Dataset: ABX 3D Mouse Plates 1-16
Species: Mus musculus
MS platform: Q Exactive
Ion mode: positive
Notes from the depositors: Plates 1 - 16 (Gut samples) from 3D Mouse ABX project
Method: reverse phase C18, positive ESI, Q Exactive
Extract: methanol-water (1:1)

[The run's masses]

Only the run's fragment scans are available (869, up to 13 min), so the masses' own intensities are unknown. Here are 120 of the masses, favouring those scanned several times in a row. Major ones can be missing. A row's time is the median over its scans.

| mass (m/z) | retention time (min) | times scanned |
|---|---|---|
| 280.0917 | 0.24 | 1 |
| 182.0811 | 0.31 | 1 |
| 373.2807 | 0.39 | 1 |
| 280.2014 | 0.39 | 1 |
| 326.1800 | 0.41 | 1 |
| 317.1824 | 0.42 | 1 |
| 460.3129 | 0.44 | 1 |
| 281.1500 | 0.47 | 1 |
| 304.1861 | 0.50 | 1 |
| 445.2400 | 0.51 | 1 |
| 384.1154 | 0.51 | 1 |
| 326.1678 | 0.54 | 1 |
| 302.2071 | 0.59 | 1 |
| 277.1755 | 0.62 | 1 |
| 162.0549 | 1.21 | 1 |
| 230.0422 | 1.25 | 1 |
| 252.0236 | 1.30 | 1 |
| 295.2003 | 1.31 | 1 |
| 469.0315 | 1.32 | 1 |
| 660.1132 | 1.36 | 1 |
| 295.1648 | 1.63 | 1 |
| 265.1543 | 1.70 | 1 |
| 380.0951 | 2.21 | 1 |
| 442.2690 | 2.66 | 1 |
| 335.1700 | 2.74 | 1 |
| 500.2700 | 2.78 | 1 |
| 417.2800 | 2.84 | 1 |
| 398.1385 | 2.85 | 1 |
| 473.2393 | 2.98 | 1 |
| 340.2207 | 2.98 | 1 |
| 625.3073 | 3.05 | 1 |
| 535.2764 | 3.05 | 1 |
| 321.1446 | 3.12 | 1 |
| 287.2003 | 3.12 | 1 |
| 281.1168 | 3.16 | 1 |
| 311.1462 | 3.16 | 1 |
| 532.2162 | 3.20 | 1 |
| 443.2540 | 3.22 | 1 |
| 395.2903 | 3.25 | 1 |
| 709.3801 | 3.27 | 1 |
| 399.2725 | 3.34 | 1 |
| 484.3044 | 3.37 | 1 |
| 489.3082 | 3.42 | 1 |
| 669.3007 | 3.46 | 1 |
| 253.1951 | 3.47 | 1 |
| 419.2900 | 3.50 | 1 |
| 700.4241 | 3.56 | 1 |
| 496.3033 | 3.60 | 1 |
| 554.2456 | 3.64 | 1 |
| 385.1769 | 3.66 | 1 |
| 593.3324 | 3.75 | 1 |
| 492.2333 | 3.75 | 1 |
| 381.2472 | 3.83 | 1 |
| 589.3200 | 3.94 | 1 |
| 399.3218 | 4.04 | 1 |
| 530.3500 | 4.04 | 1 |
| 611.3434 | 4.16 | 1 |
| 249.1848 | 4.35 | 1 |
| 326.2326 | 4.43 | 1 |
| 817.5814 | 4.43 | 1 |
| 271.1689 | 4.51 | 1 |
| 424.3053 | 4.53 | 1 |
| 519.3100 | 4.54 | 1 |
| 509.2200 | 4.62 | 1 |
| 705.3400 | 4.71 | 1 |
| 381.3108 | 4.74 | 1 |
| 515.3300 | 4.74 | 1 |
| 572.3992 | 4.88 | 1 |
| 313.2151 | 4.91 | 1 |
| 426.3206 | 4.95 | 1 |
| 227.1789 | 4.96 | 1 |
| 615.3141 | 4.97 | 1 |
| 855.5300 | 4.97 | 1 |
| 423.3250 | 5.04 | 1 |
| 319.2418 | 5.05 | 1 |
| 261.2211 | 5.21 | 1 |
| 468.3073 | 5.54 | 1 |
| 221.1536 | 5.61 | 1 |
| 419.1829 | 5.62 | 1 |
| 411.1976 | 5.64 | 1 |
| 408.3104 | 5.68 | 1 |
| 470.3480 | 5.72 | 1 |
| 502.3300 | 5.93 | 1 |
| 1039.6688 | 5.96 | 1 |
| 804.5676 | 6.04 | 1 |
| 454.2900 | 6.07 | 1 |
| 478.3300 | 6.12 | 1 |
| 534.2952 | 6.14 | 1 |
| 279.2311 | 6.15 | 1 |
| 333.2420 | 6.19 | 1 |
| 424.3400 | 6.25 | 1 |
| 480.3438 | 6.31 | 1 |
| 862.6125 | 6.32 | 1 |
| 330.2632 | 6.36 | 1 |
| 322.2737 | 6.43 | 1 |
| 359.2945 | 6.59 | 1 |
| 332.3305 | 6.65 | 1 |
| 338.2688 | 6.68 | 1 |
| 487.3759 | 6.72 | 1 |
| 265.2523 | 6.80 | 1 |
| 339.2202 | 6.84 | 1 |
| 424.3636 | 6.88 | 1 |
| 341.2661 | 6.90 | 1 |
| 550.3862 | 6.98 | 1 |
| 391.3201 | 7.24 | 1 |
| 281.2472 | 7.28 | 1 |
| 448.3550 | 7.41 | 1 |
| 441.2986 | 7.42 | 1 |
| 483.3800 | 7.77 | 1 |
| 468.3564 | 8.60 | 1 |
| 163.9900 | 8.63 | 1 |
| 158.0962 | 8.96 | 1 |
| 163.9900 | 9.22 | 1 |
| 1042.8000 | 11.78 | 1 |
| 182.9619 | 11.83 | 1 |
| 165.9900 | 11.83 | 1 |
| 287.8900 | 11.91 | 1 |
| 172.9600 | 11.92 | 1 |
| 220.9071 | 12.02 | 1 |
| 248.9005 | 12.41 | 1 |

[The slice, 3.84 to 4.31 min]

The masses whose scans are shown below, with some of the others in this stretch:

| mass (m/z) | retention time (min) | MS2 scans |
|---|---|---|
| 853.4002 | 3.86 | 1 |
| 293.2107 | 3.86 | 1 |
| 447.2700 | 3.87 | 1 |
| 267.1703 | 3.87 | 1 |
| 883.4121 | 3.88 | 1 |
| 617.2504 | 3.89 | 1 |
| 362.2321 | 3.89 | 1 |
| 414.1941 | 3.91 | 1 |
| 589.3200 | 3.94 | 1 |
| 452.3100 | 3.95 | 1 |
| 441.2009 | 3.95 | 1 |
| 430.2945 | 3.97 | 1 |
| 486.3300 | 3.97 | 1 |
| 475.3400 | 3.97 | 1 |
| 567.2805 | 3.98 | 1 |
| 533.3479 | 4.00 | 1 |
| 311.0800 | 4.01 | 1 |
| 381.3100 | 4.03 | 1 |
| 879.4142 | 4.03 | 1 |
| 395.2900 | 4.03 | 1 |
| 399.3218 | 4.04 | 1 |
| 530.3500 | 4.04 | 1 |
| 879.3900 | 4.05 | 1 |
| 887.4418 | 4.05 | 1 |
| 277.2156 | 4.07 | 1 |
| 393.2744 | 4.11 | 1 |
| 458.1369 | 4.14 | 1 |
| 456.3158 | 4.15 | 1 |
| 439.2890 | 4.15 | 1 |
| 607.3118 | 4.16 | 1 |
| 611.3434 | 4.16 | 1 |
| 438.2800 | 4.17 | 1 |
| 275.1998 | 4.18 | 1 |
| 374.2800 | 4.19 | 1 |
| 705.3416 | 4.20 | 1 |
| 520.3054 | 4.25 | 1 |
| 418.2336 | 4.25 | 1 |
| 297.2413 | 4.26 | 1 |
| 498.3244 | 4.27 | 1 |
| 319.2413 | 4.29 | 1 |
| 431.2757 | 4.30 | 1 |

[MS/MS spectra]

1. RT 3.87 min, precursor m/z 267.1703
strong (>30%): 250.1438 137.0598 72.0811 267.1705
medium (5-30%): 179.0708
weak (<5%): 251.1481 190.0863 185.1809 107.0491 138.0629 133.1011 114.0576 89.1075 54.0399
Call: Tentatively COc1cc(CCC(=O)NCCCCN)ccc1O or a related isomer (C14H22N2O3, [M+H]+). Likely class: Phenols.
Structure candidates for C14H22N2O3 [M+H]+, most likely first: COc1cc(CCC(=O)NCCCCN)ccc1O (0.45) | other (0.55)
Annotated peaks: 267.1705 = precursor | 250.1438 = C14H20NO3+ | 179.0708 = C10H11O3+ | 137.0598 = C8H9O2+ | 72.0811 = C4H10N+

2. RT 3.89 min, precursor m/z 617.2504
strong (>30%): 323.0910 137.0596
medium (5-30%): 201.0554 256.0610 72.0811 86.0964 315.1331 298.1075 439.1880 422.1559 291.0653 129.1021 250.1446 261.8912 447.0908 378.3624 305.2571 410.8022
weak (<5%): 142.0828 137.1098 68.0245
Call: By mass alone: 129.1021 C6H13N2O+, 86.0964 C5H12N+, 72.0811 C4H10N+.

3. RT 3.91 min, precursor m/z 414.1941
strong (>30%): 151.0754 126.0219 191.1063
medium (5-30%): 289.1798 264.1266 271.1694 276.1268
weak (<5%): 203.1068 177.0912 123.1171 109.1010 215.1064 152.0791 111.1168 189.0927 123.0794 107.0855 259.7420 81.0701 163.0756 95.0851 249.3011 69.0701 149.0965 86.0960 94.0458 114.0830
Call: Likely formula C20H31NO6S ([M+H]+, ion C20H32NO6S+). Likely class: Benzopyrans.
Structure candidates for C20H31NO6S [M+H]+, most likely first: Cc1c(O)cc2c(c1C)OC(C)(CCCC(C)C(=O)NCCS(=O)(=O)O)CC2 (in silico) (0.21) | other (0.79)
Annotated peaks: 289.1798 = C18H25O3+ | 276.1268 = C12H22NO4S+ | 271.1694 = C18H23O2+ | 264.1266 = C11H22NO4S+ | 203.1068 = C13H15O2+ | 191.1063 = C12H15O2+ | 177.0912 = C11H13O2+ | 151.0754 = C9H11O2+ | 126.0219 = C2H8NO3S+ | 123.1171 = C9H15+

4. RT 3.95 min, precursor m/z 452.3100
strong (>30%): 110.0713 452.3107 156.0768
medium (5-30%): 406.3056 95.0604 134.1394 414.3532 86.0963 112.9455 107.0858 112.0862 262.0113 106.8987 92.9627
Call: Likely formula C24H41N3O5 ([M+H]+, ion C24H42N3O5+). Likely class: Carboxylic acids and derivatives.
Structure candidates for C24H41N3O5 [M+H]+, most likely first: O=C(O)CCCCCCCCCCCCCCCCC(=O)NC(Cc1cnc[nH]1)C(=O)O (in silico) (0.12) | O=C(CCCCCCCC1OC1CCCCCCCCO)NC(Cc1cnc[nH]1)C(=O)O (in silico) (0.04) | other (0.84)
Annotated peaks: 452.3107 = precursor | 406.3056 = C23H40N3O3+ | 156.0768 = C6H10N3O2+ | 112.0862 = C5H10N3+ | 110.0713 = C5H8N3+ | 107.0858 = C8H11+ | 95.0604 = C5H7N2+ | 86.0963 = C5H12N+

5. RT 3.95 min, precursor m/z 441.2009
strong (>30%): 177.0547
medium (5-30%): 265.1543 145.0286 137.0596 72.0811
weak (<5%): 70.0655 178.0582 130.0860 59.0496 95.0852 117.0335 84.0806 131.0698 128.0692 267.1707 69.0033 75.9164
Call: C24H28N2O6, seen as [M+H]+; assigned to Diferuloyl putrescine, COc1cc(C=CC(=O)NCCCCNC(=O)C=Cc2ccc(O)c(OC)c2)ccc1O. Likely class: Cinnamic acids and derivatives.
Structure candidates for C24H28N2O6 [M+H]+, most likely first: Diferuloyl putrescine, COc1cc(C=CC(=O)NCCCCNC(=O)C=Cc2ccc(O)c(OC)c2)ccc1O (0.94) | other (0.06)
Annotated peaks: 265.1543 = C14H21N2O3+ | 177.0547 = C10H9O3+ feruloyl acylium | 145.0286 = C9H5O2+ | 137.0596 = C8H9O2+ | 72.0811 = C4H10N+

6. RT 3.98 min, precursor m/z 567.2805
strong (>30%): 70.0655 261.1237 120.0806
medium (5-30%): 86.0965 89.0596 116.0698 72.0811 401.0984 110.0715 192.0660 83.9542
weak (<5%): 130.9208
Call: Likely formula C30H38N4O7 ([M+H]+, ion C30H39N4O7+). Likely class: Carboxylic acids and derivatives.
Annotated peaks: 261.1237 = C14H17N2O3+ | 192.0660 = C10H10NO3+ | 120.0806 = C8H10N+ | 116.0698 = C5H10NO2+ | 110.0715 = C5H8N3+ | 86.0965 = C5H12N+ | 72.0811 = C4H10N+ | 70.0655 = C4H8N+

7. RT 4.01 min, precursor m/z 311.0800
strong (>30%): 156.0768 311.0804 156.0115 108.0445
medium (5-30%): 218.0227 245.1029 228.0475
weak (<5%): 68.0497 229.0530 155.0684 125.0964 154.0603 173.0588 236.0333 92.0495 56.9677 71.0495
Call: Sulfadimethoxine, C12H14N4O4S, [M+H]+, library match (level 2). SMILES COc1cc(NS(=O)(=O)c2ccc(N)cc2)nc(OC)n1. Compound class: Benzenoids / Benzene and substituted derivatives.
Annotated peaks: 311.0804 = precursor | 245.1029 = C12H13N4O2+ | 218.0227 = C6H8N3O4S+ | 156.0768 = C6H10N3O2+ | 156.0115 = C6H6NO2S+ | 108.0445 = C6H6NO+

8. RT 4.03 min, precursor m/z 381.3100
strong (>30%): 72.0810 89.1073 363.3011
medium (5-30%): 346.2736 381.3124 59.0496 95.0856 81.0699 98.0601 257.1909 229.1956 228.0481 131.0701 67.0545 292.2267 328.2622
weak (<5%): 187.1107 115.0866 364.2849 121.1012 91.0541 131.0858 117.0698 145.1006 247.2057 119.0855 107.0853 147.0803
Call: Ion formula C22H41N2O3+; adduct and structure open.
Annotated peaks: 381.3124 = precursor | 363.3011 = C22H39N2O2+ | 346.2736 = C22H36NO2+ | 328.2622 = C22H34NO+ | 292.2267 = C18H30NO2+ | 131.0701 = C6H11O3+ | 98.0601 = C5H8NO+ | 95.0856 = C7H11+ | 89.1073 = C4H13N2+ | 81.0699 = C6H9+ | 72.0810 = C4H10N+ | 67.0545 = C5H7+ | 59.0496 = C3H7O+

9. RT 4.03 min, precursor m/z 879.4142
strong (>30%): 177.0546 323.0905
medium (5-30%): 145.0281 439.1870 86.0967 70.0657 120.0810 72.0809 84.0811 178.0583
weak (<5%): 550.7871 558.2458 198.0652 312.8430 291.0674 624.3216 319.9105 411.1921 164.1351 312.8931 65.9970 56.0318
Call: By mass alone: 120.0810 C8H10N+, 86.0967 C5H12N+, 84.0811 C5H10N+, 72.0809 C4H10N+, 70.0657 C4H8N+.

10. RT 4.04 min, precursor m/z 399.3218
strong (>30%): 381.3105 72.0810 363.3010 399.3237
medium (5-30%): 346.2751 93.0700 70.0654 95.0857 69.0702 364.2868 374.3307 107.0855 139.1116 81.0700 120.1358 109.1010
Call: Likely formula C22H42N2O4 ([M+H]+, ion C22H43N2O4+).
Annotated peaks: 399.3237 = precursor | 381.3105 = C22H41N2O3+ | 363.3010 = C22H39N2O2+ | 346.2751 = C22H36NO2+ | 139.1116 = C9H15O+ | 109.1010 = C8H13+ | 107.0855 = C8H11+ | 95.0857 = C7H11+ | 93.0700 = C7H9+ | 81.0700 = C6H9+ | 72.0810 = C4H10N+ | 70.0654 = C4H8N+ | 69.0702 = C5H9+

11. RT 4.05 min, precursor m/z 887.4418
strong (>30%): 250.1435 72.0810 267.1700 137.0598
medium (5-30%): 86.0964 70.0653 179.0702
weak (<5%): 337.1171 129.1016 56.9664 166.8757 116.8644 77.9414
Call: By mass alone: 86.0964 C5H12N+, 72.0810 C4H10N+, 70.0653 C4H8N+.

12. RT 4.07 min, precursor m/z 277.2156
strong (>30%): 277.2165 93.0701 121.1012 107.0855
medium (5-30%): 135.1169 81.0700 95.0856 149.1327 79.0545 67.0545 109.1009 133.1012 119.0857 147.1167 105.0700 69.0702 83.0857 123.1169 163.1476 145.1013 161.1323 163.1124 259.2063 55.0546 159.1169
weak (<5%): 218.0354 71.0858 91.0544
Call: Ion formula C18H29O2+; adduct and structure open.
Annotated peaks: 277.2165 = precursor | 259.2063 = C18H27O+ | 163.1476 = C12H19+ | 163.1124 = C11H15O+ | 161.1323 = C12H17+ | 159.1169 = C12H15+ | 149.1327 = C11H17+ | 147.1167 = C11H15+ | 145.1013 = C11H13+ | 135.1169 = C10H15+ | 133.1012 = C10H13+ | 123.1169 = C9H15+ | 121.1012 = C9H13+ | 119.0857 = C9H11+ | 109.1009 = C8H13+ | 107.0855 = C8H11+ | 105.0700 = C8H9+ | 95.0856 = C7H11+ | 93.0701 = C7H9+ | 91.0544 = C7H7+ | 83.0857 = C6H11+ | 81.0700 = C6H9+ | 79.0545 = C6H7+ | 71.0858 = C5H11+ | 69.0702 = C5H9+ | 67.0545 = C5H7+ | 55.0546 = C4H7+

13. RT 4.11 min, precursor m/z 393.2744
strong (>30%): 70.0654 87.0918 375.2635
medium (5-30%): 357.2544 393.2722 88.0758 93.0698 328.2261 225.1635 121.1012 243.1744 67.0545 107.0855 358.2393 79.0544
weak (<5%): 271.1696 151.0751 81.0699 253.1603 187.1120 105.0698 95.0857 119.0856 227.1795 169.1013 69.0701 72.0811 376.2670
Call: Likely formula C22H36N2O4 ([M+H]+, ion C22H37N2O4+).
Annotated peaks: 393.2722 = precursor | 375.2635 = C22H35N2O3+ | 358.2393 = C22H32NO3+ | 357.2544 = C22H33N2O2+ | 328.2261 = C21H30NO2+ | 243.1744 = C17H23O+ | 151.0751 = C9H11O2+ | 121.1012 = C9H13+ | 107.0855 = C8H11+ | 93.0698 = C7H9+ | 88.0758 = C4H10NO+ | 87.0918 = C4H11N2+ | 81.0699 = C6H9+ | 79.0544 = C6H7+ | 70.0654 = C4H8N+ | 67.0545 = C5H7+

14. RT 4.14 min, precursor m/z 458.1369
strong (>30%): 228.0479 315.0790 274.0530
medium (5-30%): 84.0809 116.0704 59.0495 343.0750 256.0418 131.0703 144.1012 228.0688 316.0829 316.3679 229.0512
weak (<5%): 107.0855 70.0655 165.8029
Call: Formula candidates: C22H24N3O6S+ 0.67. If right, neutral C22H23N3O6S, [M+H]+. Assuming C22H24N3O6S+: peaks explained: 343.0750 C17H15N2O4S+, 315.0790 C16H15N2O3S+, 274.0530 C14H12NO3S+, 256.0418 C14H10NO2S+, 228.0688 C10H14NO3S+, 228.0479 C13H10NOS+, 144.1012 C7H14NO2+, 131.0703 C6H11O3+, 116.0704 C5H10NO2+, 107.0855 C8H11+, 84.0809 C5H10N+, 70.0655 C4H8N+, 59.0495 C3H7O+.

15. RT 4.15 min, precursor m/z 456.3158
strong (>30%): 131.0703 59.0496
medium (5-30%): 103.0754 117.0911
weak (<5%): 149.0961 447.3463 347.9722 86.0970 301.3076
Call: Likely formula C21H42O9 ([M+NH4]+, ion C21H46NO9+). Likely class: Organooxygen compounds.
Structure candidates for C21H42O9 [M+NH4]+, most likely first: CC(O)COC(C)COC(C)COC(C)COC(C)COC(C)COC(C)C(=O)O (in silico) (0.15) | CC(O)COC(C)COC(C)COC(C)COC(C)COC(C)COCCC(=O)O (0.05) | other (0.80)
Annotated peaks: 131.0703 = C6H11O3+ | 117.0911 = C6H13O2+ | 103.0754 = C5H11O2+ | 59.0496 = C3H7O+

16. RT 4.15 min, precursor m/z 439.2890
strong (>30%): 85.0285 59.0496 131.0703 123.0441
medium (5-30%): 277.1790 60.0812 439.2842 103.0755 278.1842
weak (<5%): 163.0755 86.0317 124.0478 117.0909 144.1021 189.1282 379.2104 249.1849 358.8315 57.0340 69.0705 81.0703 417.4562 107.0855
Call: Ion formula probably C21H43O9+. This scan alone may not settle the call.
Structure candidates for C21H42O9 [M+H]+, most likely first: CC(O)COC(C)COC(C)COC(C)COC(C)COC(C)COC(C)C(=O)O (in silico) (0.11) | CC(O)COC(C)COC(C)COC(C)COC(C)COC(C)COCCC(=O)O (0.07) | other (0.82)
Annotated peaks: 163.0755 = C10H11O2+ | 131.0703 = C6H11O3+ | 123.0441 = C7H7O2+ | 103.0755 = C5H11O2+ | 85.0285 = C4H5O2+ | 59.0496 = C3H7O+

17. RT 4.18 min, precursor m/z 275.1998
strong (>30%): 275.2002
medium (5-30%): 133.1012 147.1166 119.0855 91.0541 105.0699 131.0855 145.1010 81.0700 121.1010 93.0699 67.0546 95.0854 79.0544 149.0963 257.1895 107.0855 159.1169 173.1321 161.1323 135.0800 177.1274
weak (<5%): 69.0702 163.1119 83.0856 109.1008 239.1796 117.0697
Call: Ion formula C18H27O2+; adduct and structure open.
Annotated peaks: 275.2002 = precursor | 257.1895 = C18H25O+ | 239.1796 = C18H23+ | 177.1274 = C12H17O+ | 173.1321 = C13H17+ | 163.1119 = C11H15O+ | 161.1323 = C12H17+ | 159.1169 = C12H15+ | 149.0963 = C10H13O+ | 147.1166 = C11H15+ | 145.1010 = C11H13+ | 135.0800 = C9H11O+ | 133.1012 = C10H13+ | 131.0855 = C10H11+ | 121.1010 = C9H13+ | 119.0855 = C9H11+ | 117.0697 = C9H9+ | 109.1008 = C8H13+ | 107.0855 = C8H11+ | 105.0699 = C8H9+ | 95.0854 = C7H11+ | 93.0699 = C7H9+ | 91.0541 = C7H7+ | 83.0856 = C6H11+ | 81.0700 = C6H9+ | 79.0544 = C6H7+ | 69.0702 = C5H9+ | 67.0546 = C5H7+

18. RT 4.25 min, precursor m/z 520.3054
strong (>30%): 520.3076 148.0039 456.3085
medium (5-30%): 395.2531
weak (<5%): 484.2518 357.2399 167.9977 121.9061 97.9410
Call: Likely formula C27H47NO5S ([M+Na]+, ion C27H47NNaO5S+). Likely class: Steroids and steroid derivatives.
Structure candidates for C27H47NO5S [M+Na]+, most likely first: CC(CCC(=O)NCCS(=O)(=O)O)C1CCC2C1(C)CCC1C3(C)CCCCC3CC(O)C12C (0.10) | COC1CCC2(C)C(CCC3C2CCC2(C)C(C(C)CCC(=O)NCCS(=O)(=O)O)CCC32)C1 (in silico) (0.07) | CC1CCC2(C)C(C1)CC(O)C1C2CCC2(C)C(C(C)CCC(=O)NCCS(=O)(=O)O)CCC12 (0.05) | CC(CCCC(=O)NCCS(=O)(=O)O)C1CCC2C3CCC4CC(O)CCC4(C)C3CCC12C (in silico) (0.04) | CC(CCC(=O)NCCS(=O)(=O)O)C1CCC2C3CC(C)C4CC(O)CCC4(C)C3CCC12C (0.04) | other (0.70)
Annotated peaks: 520.3076 = precursor | 456.3085 = C26H43NNaO4+ | 357.2399 = C21H34NaO3+

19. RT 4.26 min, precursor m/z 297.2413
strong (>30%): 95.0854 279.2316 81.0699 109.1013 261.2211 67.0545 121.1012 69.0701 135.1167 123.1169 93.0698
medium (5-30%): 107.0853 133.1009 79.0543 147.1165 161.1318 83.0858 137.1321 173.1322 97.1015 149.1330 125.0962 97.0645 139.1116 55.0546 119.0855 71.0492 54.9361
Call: Ion formula C18H33O3+; adduct and structure open.
Annotated peaks: 279.2316 = C18H31O2+ | 261.2211 = C18H29O+ | 161.1318 = C12H17+ | 149.1330 = C11H17+ | 147.1165 = C11H15+ | 139.1116 = C9H15O+ | 137.1321 = C10H17+ | 135.1167 = C10H15+ | 133.1009 = C10H13+ | 125.0962 = C8H13O+ | 123.1169 = C9H15+ | 121.1012 = C9H13+ | 119.0855 = C9H11+ | 109.1013 = C8H13+ | 107.0853 = C8H11+ | 97.1015 = C7H13+ | 97.0645 = C6H9O+ | 95.0854 = C7H11+ | 93.0698 = C7H9+ | 83.0858 = C6H11+ | 81.0699 = C6H9+ | 79.0543 = C6H7+ | 71.0492 = C4H7O+ | 69.0701 = C5H9+ | 67.0545 = C5H7+ | 55.0546 = C4H7+

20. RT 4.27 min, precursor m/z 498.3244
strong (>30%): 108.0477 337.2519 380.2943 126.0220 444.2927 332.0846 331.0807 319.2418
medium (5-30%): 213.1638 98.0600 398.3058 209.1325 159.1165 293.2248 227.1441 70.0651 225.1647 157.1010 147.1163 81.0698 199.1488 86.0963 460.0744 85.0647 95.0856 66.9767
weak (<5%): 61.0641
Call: Appears at about the same time as scan 18, and the two masses fit one molecule, C27H47NO5S, as [M+Na]+ there and [M+H]+ here. Likely CC(CCC(=O)NCCS(C)=O)C1CCC2C3C(O)CC4CC(O)CCC4(C)C3CC(O)C12C (C27H47NO5S, [M+H]+). Likely class: Steroids and steroid derivatives.
Structure candidates for C27H47NO5S [M+H]+, most likely first: CC(CCC(=O)NCCS(C)=O)C1CCC2C3C(O)CC4CC(O)CCC4(C)C3CC(O)C12C (0.70) | other (0.30)
Annotated peaks: 444.2927 = C27H42NO2S+ | 398.3058 = C26H40NO2+ | 380.2943 = C26H38NO+ | 337.2519 = C24H33O+ | 319.2418 = C24H31+ | 227.1441 = C16H19O+ | 225.1647 = C17H21+ | 213.1638 = C16H21+ | 209.1325 = C16H17+ | 199.1488 = C15H19+ | 159.1165 = C12H15+ | 157.1010 = C12H13+ | 147.1163 = C11H15+ | 126.0220 = C2H8NO3S+ | 108.0477 = C3H10NOS+ | 98.0600 = C5H8NO+ | 95.0856 = C7H11+ | 86.0963 = C5H12N+ | 85.0647 = C5H9O+ | 81.0698 = C6H9+ | 70.0651 = C4H8N+ | 61.0641 = C3H9O+

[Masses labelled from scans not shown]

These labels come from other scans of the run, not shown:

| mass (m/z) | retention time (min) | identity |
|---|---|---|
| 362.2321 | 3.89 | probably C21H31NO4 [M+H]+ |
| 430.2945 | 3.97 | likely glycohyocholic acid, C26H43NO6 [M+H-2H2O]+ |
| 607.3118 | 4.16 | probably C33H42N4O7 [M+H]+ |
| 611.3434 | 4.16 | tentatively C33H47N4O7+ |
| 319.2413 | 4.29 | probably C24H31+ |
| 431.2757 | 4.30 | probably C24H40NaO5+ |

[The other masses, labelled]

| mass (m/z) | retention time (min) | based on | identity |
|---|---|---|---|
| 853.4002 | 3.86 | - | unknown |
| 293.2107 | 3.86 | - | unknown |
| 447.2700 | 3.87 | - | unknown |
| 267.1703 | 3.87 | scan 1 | tentatively COc1cc(CCC(=O)NCCCCN)ccc1O or an isomer, C14H22N2O3 [M+H]+ |
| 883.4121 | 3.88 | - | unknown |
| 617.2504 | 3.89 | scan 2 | unknown |
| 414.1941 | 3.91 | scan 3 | probably C20H31NO6S [M+H]+ |
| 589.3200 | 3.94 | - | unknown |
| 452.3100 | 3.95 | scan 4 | probably C24H41N3O5 [M+H]+ |
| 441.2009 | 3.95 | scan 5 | Diferuloyl putrescine, C24H28N2O6 [M+H]+ |
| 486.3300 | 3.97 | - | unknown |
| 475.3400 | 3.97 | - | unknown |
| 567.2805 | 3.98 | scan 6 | probably C30H38N4O7 [M+H]+ |
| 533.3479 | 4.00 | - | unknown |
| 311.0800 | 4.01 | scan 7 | putatively Sulfadimethoxine, C12H14N4O4S [M+H]+, often an added standard |
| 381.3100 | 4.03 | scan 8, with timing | probably [M+H-H2O]+ of the molecule that gives 399.3218 (C22H42N2O4) |
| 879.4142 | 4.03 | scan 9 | unknown |
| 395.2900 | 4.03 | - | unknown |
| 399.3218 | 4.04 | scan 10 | probably C22H42N2O4 [M+H]+ |
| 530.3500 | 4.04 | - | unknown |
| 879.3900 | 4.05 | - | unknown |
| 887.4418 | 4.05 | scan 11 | unknown |
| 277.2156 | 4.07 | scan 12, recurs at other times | C18H29O2+ (perhaps background, or a peak's tail) |
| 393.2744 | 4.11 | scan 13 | probably C22H36N2O4 [M+H]+ |
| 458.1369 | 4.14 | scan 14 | unknown |
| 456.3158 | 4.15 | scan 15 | probably C21H42O9 [M+NH4]+ |
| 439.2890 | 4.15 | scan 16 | tentatively C21H43O9+ |
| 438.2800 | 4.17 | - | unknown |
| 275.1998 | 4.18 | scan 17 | C18H27O2+ |
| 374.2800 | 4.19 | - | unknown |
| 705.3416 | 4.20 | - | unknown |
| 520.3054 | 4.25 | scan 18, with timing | probably [M+Na]+ of the molecule that gives 498.3244 (C27H47NO5S) |
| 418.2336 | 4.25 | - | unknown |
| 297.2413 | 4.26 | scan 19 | C18H33O3+ |
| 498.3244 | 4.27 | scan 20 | likely CC(CCC(=O)NCCS(C)=O)C1CCC2C3C(O)CC4CC(O)CCC4(C)C3CC(O)C12C, C27H47NO5S [M+H]+ |

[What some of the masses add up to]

- At 4.04 min, 2 masses probably come from one molecule, C22H42N2O4: 399.3218 [M+H]+ and 381.3100 [M+H-H2O]+.
- At 4.27 min, 2 masses probably come from one molecule, likely CC(CCC(=O)NCCS(C)=O)C1CCC2C3C(O)CC4CC(O)CCC4(C)C3CC(O)C12C (C27H47NO5S): 498.3244 [M+H]+ and 520.3054 [M+Na]+.